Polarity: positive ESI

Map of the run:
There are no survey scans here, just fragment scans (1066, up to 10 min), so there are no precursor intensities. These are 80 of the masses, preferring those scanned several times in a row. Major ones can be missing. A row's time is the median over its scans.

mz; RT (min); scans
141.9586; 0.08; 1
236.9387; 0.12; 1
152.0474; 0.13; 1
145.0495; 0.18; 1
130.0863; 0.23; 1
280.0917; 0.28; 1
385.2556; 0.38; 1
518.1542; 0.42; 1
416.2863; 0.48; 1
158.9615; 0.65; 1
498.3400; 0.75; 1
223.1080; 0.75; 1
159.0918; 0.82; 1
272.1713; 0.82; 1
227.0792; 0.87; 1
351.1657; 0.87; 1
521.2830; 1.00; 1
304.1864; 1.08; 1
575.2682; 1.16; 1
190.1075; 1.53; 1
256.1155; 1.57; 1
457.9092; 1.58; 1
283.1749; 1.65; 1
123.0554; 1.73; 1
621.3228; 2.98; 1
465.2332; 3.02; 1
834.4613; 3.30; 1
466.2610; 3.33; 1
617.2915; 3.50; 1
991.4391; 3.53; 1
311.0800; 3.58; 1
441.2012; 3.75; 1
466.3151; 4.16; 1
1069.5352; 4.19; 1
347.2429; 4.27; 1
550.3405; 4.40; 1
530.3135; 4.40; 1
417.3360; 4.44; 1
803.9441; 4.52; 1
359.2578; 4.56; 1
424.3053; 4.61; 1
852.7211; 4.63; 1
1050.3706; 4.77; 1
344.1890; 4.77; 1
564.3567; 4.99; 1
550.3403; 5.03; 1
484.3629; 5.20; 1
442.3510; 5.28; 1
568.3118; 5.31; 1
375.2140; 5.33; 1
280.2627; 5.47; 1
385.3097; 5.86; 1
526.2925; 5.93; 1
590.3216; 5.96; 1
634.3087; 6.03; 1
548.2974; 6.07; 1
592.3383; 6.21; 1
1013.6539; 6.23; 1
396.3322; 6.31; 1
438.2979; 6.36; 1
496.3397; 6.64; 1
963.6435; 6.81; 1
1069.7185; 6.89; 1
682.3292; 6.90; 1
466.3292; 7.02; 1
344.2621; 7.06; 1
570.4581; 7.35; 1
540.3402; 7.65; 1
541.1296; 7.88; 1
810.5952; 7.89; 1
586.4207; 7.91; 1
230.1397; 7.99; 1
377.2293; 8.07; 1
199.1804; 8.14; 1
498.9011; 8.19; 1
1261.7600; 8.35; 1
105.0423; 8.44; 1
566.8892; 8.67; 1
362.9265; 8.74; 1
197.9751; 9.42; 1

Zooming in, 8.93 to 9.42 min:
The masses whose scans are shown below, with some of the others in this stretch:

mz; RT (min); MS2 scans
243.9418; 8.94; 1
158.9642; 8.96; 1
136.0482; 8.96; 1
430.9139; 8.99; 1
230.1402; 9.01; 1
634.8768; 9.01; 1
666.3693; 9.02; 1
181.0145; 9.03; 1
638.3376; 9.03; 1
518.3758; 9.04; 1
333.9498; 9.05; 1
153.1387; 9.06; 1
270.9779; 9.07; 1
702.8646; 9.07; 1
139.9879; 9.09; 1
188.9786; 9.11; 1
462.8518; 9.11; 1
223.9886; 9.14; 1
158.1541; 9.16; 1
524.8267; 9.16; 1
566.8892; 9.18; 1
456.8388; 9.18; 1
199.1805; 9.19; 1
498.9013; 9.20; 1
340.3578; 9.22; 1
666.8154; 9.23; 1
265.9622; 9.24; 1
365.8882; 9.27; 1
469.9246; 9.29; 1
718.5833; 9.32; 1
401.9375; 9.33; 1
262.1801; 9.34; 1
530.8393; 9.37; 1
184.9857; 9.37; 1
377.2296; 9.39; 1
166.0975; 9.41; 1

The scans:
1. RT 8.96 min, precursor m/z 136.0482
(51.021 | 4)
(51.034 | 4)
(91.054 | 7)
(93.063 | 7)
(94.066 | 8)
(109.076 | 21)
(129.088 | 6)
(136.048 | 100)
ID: Composition C4H7N3NaO+; not identified further. Another ion of the same compound would help confirm this.

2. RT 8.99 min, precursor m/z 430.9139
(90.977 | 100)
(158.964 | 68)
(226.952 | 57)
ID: Reads as salt cluster ion.

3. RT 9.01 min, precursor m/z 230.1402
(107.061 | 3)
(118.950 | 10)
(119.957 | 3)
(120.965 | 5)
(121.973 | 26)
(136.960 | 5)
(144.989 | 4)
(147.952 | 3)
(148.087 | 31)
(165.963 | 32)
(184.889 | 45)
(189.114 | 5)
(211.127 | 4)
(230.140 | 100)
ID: Composition C12H16N5+; not identified further. A better scan would help confirm this.

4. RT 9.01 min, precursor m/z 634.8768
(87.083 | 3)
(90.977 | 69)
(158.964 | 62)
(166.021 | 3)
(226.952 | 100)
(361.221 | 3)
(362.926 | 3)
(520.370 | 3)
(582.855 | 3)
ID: Reads as salt cluster ion.

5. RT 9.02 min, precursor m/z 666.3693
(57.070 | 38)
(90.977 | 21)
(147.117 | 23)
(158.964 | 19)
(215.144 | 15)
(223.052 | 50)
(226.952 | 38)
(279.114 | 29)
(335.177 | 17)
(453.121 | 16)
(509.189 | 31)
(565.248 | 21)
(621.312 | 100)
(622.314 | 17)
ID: Mass differences fit C2H7N to 621.312. By mass alone: 147.117 C11H15+, 57.070 C4H9+.

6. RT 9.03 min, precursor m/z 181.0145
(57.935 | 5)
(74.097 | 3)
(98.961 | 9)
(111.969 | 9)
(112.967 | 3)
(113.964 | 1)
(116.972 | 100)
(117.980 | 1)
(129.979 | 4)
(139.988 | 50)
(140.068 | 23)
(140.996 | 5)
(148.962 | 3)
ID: Reads as inorganic or metal-containing ion.

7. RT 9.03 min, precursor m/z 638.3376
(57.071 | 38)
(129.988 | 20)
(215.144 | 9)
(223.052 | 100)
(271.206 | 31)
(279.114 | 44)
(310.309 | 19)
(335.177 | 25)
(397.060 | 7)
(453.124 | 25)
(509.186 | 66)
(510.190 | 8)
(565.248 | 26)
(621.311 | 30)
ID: [M+NH4]+ of C33H50O7P2; best candidate, uncertain: CC(C)(C)c1ccc(OP2OCC3(CO2)COP(=O)(Oc2ccc(C(C)(C)C)cc2C(C)(C)C)OC3)c(C(C)(C)C)c1.
Possible structures for C33H50O7P2 [M+NH4]+ (probability): 52% CC(C)(C)c1ccc(OP2OCC3(CO2)COP(=O)(Oc2ccc(C(C)(C)C)cc2C(C)(C)C)OC3)c(C(C)(C)C)c1; 48% other
Peak formulas, by exact mass: m/z 57.071 C4H9+; m/z 215.144 C15H19O+; m/z 223.052 C11H12O3P+; m/z 271.206 C19H27O+; m/z 279.114 C15H20O3P+; m/z 335.177 C19H28O3P+; m/z 397.060 C17H19O7P2+; m/z 453.124 C21H27O7P2+; m/z 509.186 C25H35O7P2+; m/z 565.248 C29H43O7P2+ (loss of C4H11N); m/z 621.311 C33H51O7P2+ (loss of NH3)

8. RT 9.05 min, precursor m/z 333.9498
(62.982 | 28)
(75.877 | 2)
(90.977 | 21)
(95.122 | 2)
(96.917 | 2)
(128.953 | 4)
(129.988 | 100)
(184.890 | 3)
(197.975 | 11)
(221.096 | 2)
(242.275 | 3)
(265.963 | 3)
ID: Reads as inorganic or metal-containing ion.

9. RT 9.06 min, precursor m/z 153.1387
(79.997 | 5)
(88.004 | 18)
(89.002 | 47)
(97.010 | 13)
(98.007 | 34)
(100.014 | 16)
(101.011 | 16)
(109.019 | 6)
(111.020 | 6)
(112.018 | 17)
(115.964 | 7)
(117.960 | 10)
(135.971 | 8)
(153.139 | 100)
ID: Tentative composition C9H17N2+. Another ion of the same compound would help confirm this. Some main peaks are unassigned, so the spectrum may be mixed.

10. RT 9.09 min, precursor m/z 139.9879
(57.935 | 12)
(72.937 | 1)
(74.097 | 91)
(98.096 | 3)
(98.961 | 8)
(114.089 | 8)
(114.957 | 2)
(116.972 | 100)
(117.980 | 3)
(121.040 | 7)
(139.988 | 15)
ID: Reads as inorganic or metal-containing ion. A better scan would help confirm this.

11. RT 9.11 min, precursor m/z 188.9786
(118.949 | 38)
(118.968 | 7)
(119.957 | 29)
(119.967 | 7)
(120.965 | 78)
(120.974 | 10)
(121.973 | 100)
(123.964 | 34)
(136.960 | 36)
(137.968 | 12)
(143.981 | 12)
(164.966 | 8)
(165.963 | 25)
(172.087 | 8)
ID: Reads as inorganic or metal-containing ion.

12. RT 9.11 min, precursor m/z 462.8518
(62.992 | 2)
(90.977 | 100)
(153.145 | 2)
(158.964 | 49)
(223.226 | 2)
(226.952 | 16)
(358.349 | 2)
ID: Reads as salt cluster ion (C4H8O10Cl2Na6K+).

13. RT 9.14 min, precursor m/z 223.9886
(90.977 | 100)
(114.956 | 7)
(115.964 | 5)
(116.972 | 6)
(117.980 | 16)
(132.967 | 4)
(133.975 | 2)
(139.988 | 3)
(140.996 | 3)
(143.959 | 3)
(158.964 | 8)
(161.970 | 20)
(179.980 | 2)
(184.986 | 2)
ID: Reads as inorganic or metal-containing ion.

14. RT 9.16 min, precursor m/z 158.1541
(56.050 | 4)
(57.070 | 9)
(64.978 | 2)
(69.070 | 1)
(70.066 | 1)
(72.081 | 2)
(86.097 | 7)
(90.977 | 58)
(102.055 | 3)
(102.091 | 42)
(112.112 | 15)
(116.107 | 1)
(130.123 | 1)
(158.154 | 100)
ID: Likely formula C9H19NO ([M+H]+, ion C9H20NO+).
Peak formulas, by exact mass: m/z 56.050 C3H6N+; m/z 57.070 C4H9+; m/z 86.097 C5H12N+ (loss of C4H8O); m/z 102.091 C5H12NO+ (loss of C4H8); m/z 112.112 C7H14N+ (loss of C2H6O); m/z 158.154 C9H20NO+ precursor

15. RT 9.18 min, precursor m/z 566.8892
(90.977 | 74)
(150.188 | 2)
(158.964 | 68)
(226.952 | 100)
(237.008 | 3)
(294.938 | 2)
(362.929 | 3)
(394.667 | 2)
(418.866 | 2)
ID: Reads as salt cluster ion.

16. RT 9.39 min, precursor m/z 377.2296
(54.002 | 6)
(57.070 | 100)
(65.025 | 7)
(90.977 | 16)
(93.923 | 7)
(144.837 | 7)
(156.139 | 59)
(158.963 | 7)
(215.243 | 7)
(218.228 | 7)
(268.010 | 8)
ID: By mass alone: 156.139 C9H18NO+, 57.070 C4H9+.

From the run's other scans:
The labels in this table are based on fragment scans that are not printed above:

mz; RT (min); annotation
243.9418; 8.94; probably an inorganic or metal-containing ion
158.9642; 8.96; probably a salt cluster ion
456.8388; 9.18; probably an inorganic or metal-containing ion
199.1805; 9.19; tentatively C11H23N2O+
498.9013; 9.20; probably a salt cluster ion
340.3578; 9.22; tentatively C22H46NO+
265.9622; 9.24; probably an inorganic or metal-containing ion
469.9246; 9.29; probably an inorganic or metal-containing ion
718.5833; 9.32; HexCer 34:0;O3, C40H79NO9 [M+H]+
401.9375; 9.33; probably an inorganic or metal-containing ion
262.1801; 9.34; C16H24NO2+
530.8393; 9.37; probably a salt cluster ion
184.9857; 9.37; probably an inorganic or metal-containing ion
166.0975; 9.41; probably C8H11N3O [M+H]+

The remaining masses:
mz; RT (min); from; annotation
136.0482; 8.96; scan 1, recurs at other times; probably C4H7N3NaO+ (perhaps background, or a peak's tail)
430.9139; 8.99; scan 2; probably a salt cluster ion
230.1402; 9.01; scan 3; probably C12H16N5+
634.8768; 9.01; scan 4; probably a salt cluster ion
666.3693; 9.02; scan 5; unknown
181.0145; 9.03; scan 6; probably an inorganic or metal-containing ion
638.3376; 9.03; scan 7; tentatively CC(C)(C)c1ccc(OP2OCC3(CO2)COP(=O)(Oc2ccc(C(C)(C)C)cc2C(C)(C)C)OC3)c(C(C)(C)C)c1, C33H50O7P2 [M+NH4]+, usually a lab contaminant
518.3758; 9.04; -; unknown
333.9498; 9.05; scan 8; probably an inorganic or metal-containing ion
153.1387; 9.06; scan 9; tentatively C9H17N2+ (the spectrum may be mixed)
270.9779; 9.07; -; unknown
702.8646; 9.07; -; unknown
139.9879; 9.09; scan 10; probably an inorganic or metal-containing ion
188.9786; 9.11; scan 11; probably an inorganic or metal-containing ion
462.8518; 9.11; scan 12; probably a salt cluster ion
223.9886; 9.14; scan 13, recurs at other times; probably an inorganic or metal-containing ion (perhaps background, or a peak's tail)
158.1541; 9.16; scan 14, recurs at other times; probably C9H19NO [M+H]+ (perhaps background, or a peak's tail)
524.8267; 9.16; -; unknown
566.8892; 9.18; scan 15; probably a salt cluster ion
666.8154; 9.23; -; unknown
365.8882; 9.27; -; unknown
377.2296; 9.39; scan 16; unknown